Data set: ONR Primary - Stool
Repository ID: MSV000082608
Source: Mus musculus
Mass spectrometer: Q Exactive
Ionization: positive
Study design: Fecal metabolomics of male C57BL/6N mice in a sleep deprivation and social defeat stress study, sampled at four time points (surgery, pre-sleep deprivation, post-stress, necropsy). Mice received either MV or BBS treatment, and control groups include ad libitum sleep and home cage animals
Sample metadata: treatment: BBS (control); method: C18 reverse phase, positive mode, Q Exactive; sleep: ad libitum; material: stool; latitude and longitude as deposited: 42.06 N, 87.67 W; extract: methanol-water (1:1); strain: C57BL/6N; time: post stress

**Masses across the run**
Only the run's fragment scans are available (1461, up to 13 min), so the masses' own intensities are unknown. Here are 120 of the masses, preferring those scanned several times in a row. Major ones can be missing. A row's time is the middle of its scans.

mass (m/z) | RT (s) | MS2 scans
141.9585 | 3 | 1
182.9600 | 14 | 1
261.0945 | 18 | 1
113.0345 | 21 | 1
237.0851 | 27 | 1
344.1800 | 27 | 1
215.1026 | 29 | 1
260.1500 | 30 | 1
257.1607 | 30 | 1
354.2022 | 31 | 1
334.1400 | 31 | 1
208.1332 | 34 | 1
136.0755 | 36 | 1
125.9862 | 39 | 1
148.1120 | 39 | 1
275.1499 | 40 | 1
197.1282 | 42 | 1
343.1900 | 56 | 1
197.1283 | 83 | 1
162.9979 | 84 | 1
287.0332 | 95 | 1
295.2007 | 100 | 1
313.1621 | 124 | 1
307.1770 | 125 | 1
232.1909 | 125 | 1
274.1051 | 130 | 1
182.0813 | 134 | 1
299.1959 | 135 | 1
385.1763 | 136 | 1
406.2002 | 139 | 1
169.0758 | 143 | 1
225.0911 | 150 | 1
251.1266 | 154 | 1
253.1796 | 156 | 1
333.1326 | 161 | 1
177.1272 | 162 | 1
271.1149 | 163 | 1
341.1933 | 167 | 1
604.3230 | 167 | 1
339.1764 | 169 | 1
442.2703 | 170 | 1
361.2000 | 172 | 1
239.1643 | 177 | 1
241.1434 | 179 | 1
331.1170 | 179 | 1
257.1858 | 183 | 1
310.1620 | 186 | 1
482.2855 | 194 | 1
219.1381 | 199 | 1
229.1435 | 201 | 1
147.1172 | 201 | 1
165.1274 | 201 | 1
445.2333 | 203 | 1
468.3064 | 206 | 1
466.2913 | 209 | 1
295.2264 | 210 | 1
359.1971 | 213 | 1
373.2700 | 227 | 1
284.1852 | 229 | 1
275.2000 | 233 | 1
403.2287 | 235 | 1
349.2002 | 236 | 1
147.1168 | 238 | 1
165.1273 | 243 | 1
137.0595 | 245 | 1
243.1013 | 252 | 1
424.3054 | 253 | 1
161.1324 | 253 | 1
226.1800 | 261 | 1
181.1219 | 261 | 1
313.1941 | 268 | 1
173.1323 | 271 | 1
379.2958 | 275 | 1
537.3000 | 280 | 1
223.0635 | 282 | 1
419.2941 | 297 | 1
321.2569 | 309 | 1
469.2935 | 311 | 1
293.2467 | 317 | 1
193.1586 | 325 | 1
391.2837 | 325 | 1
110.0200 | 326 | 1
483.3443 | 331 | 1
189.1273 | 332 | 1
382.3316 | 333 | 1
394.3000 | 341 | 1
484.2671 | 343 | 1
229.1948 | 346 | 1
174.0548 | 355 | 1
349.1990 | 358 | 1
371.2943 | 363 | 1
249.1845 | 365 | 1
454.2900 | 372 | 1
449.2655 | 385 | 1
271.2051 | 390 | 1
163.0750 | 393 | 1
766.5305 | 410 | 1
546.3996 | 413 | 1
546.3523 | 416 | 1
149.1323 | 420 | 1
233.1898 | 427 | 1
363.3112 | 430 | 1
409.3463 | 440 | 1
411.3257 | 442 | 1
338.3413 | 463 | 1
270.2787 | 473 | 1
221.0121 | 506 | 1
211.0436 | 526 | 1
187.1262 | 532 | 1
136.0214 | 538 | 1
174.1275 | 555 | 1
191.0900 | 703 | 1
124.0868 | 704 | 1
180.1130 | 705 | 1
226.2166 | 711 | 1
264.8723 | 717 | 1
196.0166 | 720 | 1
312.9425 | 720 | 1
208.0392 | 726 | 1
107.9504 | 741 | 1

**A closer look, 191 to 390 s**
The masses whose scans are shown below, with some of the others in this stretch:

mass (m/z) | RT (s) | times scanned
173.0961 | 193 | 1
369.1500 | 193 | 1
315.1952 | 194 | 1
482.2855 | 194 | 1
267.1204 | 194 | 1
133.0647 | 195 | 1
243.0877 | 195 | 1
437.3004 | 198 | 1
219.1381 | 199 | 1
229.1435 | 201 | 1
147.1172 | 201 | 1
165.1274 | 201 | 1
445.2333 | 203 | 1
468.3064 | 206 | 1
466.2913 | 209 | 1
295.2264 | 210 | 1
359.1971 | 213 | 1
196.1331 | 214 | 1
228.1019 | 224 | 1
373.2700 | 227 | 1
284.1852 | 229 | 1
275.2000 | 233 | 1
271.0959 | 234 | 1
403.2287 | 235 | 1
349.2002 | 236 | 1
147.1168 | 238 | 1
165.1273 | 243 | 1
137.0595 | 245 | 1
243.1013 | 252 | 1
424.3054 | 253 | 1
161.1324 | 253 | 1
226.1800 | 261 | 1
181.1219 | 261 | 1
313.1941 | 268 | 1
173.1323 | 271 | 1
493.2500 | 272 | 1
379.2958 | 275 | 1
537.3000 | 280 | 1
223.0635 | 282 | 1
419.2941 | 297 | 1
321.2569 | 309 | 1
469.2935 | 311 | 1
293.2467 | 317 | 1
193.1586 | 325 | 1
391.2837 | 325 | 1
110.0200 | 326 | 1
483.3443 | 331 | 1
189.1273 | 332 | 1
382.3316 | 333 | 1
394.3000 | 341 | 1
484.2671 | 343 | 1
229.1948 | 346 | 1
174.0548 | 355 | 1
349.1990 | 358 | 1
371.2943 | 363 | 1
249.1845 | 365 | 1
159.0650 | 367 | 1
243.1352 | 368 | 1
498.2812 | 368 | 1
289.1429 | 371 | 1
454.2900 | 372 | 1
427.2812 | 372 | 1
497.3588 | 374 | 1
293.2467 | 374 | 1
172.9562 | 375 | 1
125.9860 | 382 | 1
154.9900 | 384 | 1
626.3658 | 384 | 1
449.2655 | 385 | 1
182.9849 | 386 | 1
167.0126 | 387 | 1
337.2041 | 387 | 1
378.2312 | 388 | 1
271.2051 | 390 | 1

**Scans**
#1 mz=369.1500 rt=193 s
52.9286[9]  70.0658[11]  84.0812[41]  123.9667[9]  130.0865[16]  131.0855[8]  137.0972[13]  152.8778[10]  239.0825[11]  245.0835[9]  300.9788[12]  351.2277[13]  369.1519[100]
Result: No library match. No formula scored well. Low-mass fragments fit 131.0855 C10H11+, 130.0865 C6H12NO2+, 84.0812 C5H10N+, 70.0658 C4H8N+.

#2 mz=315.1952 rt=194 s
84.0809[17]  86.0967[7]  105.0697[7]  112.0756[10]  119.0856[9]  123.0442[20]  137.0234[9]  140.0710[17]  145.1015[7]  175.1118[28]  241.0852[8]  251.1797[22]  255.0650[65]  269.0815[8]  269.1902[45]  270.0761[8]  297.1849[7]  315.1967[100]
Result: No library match. No formula scored well. Precursor loses H2O to 297.1849, CH2O2 to 269.1902, CH2O2 + H2O to 251.1797. Low-mass fragments fit 145.1015 C11H13+, 123.0442 C7H7O2+, 119.0856 C9H11+, 112.0756 C6H10NO+, 105.0697 C8H9+, 86.0967 C5H12N+, 84.0809 C5H10N+.

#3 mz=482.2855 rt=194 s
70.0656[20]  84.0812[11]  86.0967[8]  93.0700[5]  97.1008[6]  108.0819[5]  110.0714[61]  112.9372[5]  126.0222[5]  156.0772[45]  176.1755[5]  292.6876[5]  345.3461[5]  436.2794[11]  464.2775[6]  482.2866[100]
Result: Ion C24H40N3O7+, likely [M+H]+ of C24H39N3O7; structure open. A better scan would help confirm this. Estimated probability 0.74.
Assigned peaks:
  70.0656 C4H8N+
  84.0812 C5H10N+
  86.0967 C5H12N+
  93.0700 C7H9+
  97.1008 C7H13+
  110.0714 C5H8N3+
  156.0772 C6H10N3O2+
  176.1755 C8H22N3O+
  436.2794 C23H38N3O5+ loss of CH2O2
  464.2775 C24H38N3O6+ loss of H2O
  482.2866 C24H40N3O7+ precursor

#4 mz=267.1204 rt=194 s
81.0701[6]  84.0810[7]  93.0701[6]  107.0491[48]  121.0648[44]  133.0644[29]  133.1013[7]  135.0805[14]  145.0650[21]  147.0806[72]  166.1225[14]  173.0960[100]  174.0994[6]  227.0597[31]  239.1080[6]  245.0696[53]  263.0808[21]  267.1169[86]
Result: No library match. No formula scored well. Low-mass fragments fit 93.0701 C7H9+, 84.0810 C5H10N+, 81.0701 C6H9+.

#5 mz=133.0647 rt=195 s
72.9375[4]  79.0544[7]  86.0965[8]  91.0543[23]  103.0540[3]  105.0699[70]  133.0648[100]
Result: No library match. No formula scored well. Precursor loses CO to 105.0699, C2H2O to 91.0543. Low-mass fragments fit 105.0699 C8H9+, 91.0543 C7H7+, 86.0965 C5H12N+, 79.0544 C6H7+.

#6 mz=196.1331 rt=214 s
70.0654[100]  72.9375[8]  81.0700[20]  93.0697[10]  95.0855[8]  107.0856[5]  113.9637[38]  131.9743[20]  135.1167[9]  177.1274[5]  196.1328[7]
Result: The ion is C11H18NO2+. Estimated probability 0.99.
Assigned peaks:
  70.0654 C4H8N+
  81.0700 C6H9+
  93.0697 C7H9+
  95.0855 C7H11+
  107.0856 C8H11+ loss of C3H7NO2
  135.1167 C10H15+ loss of CH3NO2
  196.1328 C11H18NO2+ precursor
Structure candidates for C11H19NO3 [M+H-H2O]+, most likely first:
  1-(4-methylpentanoyl)pyrrolidine-2-carboxylic acid, CC(C)CCC(=O)N1CCCC1C(=O)O (in silico), p=0.08
  1-hexanoylpyrrolidine-2-carboxylic acid, CCCCCC(=O)N1CCCC1C(=O)O, p=0.06
  not listed, p=0.86

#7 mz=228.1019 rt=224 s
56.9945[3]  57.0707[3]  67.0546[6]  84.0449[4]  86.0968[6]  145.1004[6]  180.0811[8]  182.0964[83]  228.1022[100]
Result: Ion C14H14NO2+, likely [M+H]+ of C14H13NO2; structure open. Estimated probability 0.85.
Assigned peaks:
  57.0707 C4H9+
  67.0546 C5H7+
  84.0449 C4H6NO+
  145.1004 C11H13+ loss of C3HNO2
  180.0811 C13H10N+ loss of CH4O2
  182.0964 C13H12N+ loss of CH2O2
  228.1022 C14H14NO2+ precursor
Structure candidates for C14H13NO2 [M+H]+, most likely first:
  1-(4-aminophenyl)-2-hydroxy-2-phenylethanone, Nc1ccc(C(=O)C(O)c2ccccc2)cc1, p=0.10
  2-[4-(4-aminophenyl)phenyl]acetic acid, Nc1ccc(-c2ccc(CC(=O)O)cc2)cc1, p=0.04
  not listed, p=0.86

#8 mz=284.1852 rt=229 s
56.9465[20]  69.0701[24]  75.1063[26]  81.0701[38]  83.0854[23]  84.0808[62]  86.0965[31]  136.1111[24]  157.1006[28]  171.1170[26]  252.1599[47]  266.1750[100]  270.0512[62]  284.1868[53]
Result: The ion is C15H26NO4+. Estimated probability 0.98.
Assigned peaks:
  69.0701 C5H9+
  81.0701 C6H9+
  83.0854 C6H11+
  84.0808 C5H10N+
  86.0965 C5H12N+
  136.1111 C9H14N+
  157.1006 C12H13+
  171.1170 C13H15+
  252.1599 C14H22NO3+ loss of CH4O
  266.1750 C15H24NO3+ loss of H2O
  284.1868 C15H26NO4+ precursor

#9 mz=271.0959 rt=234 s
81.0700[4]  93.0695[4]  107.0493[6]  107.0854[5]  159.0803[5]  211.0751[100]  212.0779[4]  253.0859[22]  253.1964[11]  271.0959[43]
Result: The ion is C16H15O4+. Estimated probability 0.98.
Assigned peaks:
  81.0700 C6H9+
  93.0695 C7H9+
  107.0493 C7H7O+
  107.0854 C8H11+
  159.0803 C11H11O+
  211.0751 C14H11O2+ loss of C2H4O2
  253.0859 C16H13O3+ loss of H2O
  271.0959 C16H15O4+ precursor

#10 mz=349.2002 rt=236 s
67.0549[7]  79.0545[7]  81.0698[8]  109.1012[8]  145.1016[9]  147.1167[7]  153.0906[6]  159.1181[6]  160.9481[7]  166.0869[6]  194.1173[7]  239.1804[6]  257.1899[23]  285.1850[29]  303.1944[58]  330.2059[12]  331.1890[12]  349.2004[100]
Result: The ion is C20H29O5+. Estimated probability 1.00.
Assigned peaks:
  67.0549 C5H7+
  79.0545 C6H7+
  81.0698 C6H9+
  109.1012 C8H13+
  145.1016 C11H13+
  147.1167 C11H15+
  153.0906 C9H13O2+
  239.1804 C18H23+
  257.1899 C18H25O+ loss of C2H4O4
  285.1850 C19H25O2+ loss of CH2O2 + H2O
  303.1944 C19H27O3+ loss of CH2O2
  331.1890 C20H27O4+ loss of H2O
  349.2004 C20H29O5+ precursor

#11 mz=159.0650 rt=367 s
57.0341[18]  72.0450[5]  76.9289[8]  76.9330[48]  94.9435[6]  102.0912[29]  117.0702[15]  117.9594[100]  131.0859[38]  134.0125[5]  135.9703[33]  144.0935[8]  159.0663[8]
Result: Reads as inorganic or metal-containing ion. Estimated probability 0.80.

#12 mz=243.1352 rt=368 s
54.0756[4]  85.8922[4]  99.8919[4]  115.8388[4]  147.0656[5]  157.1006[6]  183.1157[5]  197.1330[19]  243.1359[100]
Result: Ion formula probably C14H20NaO2+. A better scan would help confirm this.

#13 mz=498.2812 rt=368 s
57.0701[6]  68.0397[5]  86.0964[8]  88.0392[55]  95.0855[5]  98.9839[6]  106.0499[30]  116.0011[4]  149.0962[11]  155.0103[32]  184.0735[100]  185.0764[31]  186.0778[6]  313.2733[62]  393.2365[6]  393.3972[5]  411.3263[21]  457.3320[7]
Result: A weak lead: LPS 16:0, C22H44NO9P, [M+H]+. Estimated probability 0.54.
Assigned peaks:
  57.0701 C4H9+
  86.0964 C5H12N+
  88.0392 C3H6NO2+
  95.0855 C7H11+
  98.9839 H4O4P+
  106.0499 C3H8NO3+
  149.0962 C10H13O+
  155.0103 C3H8O5P+
  184.0735 C5H15NO4P+
  313.2733 C19H37O3+

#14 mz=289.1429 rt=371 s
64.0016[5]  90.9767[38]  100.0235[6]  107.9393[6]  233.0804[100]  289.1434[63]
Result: Ion formula probably C17H21O4+. Estimated probability 0.88.
Assigned peaks:
  233.0804 C13H13O4+ loss of C4H8
  289.1434 C17H21O4+ precursor

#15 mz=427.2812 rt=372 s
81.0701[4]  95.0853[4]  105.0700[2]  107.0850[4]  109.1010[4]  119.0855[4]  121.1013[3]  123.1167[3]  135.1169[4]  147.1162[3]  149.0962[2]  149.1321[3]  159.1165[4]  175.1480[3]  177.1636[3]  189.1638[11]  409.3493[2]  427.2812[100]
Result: Ion formula probably C20H44O7P+. Possibly formed in the source. Estimated probability 0.74.
Assigned peaks:
  81.0701 C6H9+
  95.0853 C7H11+
  105.0700 C8H9+
  107.0850 C8H11+
  109.1010 C8H13+
  119.0855 C9H11+
  121.1013 C9H13+
  123.1167 C9H15+
  135.1169 C10H15+
  147.1162 C11H15+
  149.0962 C10H13O+
  149.1321 C11H17+
  159.1165 C12H15+
  175.1480 C13H19+
  177.1636 C13H21+
  189.1638 C14H21+
  427.2812 C20H44O7P+ precursor

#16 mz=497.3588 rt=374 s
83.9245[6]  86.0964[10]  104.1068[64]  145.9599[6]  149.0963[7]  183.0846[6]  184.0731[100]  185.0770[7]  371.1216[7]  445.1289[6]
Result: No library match. No formula scored well. Low-mass fragments fit 149.0963 C10H13O+, 104.1068 C5H14NO+, 86.0964 C5H12N+.

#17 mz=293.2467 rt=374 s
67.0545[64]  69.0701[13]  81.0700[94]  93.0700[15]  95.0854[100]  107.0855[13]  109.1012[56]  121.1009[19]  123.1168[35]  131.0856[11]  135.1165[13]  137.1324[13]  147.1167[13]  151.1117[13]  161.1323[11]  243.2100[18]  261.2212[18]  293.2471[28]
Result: A weak lead: FA 18:3 methyl ester, C19H32O2, [M+H]+. Estimated probability 0.84.
Assigned peaks:
  67.0545 C5H7+
  69.0701 C5H9+
  81.0700 C6H9+
  93.0700 C7H9+
  95.0854 C7H11+
  107.0855 C8H11+
  109.1012 C8H13+
  121.1009 C9H13+
  123.1168 C9H15+
  131.0856 C10H11+
  135.1165 C10H15+
  137.1324 C10H17+
  147.1167 C11H15+
  151.1117 C10H15O+
  161.1323 C12H17+
  243.2100 C18H27+
  261.2212 C18H29O+ loss of CH4O
  293.2471 C19H33O2+ precursor

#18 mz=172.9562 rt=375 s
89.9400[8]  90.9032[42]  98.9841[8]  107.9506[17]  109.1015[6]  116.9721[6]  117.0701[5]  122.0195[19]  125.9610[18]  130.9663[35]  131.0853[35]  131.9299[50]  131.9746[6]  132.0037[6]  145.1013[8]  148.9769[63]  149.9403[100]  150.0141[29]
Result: Reads as inorganic or metal-containing ion. Estimated probability 0.80.

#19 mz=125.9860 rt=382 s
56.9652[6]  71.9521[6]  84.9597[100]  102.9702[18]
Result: Reads as calcium adduct ion (CaC3H4NO2+). Estimated probability 0.65.

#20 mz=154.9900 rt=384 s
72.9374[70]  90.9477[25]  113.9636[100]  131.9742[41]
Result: Reads as inorganic or metal-containing ion. Estimated probability 0.80.

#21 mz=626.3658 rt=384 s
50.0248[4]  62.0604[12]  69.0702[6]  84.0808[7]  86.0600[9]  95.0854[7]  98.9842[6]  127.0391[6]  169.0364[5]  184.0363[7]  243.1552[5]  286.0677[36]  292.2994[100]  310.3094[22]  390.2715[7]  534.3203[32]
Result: Ion formula probably C29H57NO11P+. Estimated probability 0.57.
Assigned peaks:
  62.0604 C2H8NO+
  69.0702 C5H9+
  84.0808 C5H10N+
  86.0600 C4H8NO+
  95.0854 C7H11+
  98.9842 H4O4P+
  127.0391 C6H7O3+
  184.0363 C4H11NO5P+
  286.0677 C8H17NO8P+
  292.2994 C20H38N+
  310.3094 C20H40NO+
  534.3203 C26H49NO8P+ loss of C3H8O3

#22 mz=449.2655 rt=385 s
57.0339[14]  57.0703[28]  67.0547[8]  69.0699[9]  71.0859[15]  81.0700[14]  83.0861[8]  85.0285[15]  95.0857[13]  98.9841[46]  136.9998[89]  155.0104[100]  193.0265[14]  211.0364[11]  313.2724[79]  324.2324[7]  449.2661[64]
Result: Ion formula probably C22H42O7P+. Another ion of the same compound would help confirm this. Estimated probability 0.74.
Assigned peaks:
  57.0339 C3H5O+
  57.0703 C4H9+
  67.0547 C5H7+
  69.0699 C5H9+
  71.0859 C5H11+
  81.0700 C6H9+
  83.0861 C6H11+
  85.0285 C4H5O2+
  95.0857 C7H11+
  98.9841 H4O4P+
  136.9998 C3H6O4P+
  155.0104 C3H8O5P+
  193.0265 C6H10O5P+
  211.0364 C6H12O6P+
  313.2724 C19H37O3+
  449.2661 C22H42O7P+ precursor

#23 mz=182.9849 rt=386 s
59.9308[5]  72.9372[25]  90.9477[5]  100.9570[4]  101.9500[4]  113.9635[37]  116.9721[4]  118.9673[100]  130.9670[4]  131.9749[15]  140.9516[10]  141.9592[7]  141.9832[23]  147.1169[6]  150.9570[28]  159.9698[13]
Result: Reads as inorganic or metal-containing ion. Estimated probability 0.80.

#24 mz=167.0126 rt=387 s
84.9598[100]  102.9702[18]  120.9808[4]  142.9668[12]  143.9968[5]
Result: Reads as inorganic or metal-containing ion. Estimated probability 0.80.

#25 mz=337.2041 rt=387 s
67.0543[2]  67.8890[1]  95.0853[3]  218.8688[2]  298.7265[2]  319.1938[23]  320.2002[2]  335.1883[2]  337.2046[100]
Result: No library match. Formula candidates: C19H30ClN2O+, score 0.32. Precursor loses H2O to 319.1938. Low-mass fragments fit 95.0853 C7H11+, 67.0543 C5H7+.

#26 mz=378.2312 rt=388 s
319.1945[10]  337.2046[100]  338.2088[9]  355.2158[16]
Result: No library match. Formula candidates: C18H36NO5S+, score 0.10.

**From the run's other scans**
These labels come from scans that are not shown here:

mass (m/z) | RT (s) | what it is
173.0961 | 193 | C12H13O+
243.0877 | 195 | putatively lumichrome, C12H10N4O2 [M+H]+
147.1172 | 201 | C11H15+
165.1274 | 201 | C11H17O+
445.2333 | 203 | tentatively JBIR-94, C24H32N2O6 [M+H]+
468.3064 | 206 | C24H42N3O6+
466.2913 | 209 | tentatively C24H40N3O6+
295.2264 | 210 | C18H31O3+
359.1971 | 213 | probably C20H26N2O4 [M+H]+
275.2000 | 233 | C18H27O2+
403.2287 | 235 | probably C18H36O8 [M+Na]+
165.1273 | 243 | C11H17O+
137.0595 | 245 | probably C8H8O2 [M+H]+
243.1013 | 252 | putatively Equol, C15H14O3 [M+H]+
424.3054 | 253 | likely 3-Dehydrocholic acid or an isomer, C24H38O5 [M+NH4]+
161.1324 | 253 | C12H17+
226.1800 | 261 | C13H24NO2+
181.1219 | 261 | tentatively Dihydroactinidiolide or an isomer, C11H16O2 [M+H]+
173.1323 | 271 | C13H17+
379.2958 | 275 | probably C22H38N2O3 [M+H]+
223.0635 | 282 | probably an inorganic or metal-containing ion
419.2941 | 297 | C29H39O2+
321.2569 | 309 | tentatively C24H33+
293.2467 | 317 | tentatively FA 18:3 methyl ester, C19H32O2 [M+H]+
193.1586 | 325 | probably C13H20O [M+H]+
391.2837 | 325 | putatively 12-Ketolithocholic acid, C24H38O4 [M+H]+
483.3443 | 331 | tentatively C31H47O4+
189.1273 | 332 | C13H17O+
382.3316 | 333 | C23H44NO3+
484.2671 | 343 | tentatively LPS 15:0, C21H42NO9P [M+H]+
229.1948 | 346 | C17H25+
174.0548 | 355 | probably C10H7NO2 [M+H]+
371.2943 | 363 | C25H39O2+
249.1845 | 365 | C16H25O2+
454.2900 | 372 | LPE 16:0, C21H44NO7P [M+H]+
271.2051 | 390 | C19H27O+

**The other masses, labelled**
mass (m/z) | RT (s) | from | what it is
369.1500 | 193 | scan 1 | unassigned
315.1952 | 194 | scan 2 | unassigned
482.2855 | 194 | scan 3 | probably C24H39N3O7 [M+H]+
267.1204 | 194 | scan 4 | unassigned
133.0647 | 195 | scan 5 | unassigned
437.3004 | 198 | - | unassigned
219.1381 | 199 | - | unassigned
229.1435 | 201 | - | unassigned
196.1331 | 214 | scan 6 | C11H18NO2+
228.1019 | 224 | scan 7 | probably C14H13NO2 [M+H]+
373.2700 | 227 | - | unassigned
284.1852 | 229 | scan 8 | C15H26NO4+
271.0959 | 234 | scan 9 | C16H15O4+
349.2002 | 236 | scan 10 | C20H29O5+
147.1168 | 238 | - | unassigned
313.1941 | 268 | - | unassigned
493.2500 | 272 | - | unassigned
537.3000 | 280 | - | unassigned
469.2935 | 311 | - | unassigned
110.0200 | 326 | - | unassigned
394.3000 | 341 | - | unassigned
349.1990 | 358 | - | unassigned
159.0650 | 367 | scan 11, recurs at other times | probably an inorganic or metal-containing ion (perhaps background, or a peak's tail)
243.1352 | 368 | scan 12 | tentatively C14H20NaO2+
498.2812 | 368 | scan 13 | tentatively LPS 16:0, C22H44NO9P [M+H]+
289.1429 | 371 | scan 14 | tentatively C17H21O4+
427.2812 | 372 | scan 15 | tentatively C20H44O7P+
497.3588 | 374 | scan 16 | unassigned
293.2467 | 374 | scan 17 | tentatively FA 18:3 methyl ester, C19H32O2 [M+H]+
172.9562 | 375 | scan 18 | probably an inorganic or metal-containing ion
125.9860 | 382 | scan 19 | probably a calcium adduct ion
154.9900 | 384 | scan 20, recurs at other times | probably an inorganic or metal-containing ion (perhaps background, or a peak's tail)
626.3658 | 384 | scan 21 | tentatively C29H57NO11P+
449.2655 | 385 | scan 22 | tentatively C22H42O7P+
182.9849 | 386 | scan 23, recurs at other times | probably an inorganic or metal-containing ion (perhaps background, or a peak's tail)
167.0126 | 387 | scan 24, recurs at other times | probably an inorganic or metal-containing ion (perhaps background, or a peak's tail)
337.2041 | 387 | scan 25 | unassigned
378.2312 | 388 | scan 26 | unassigned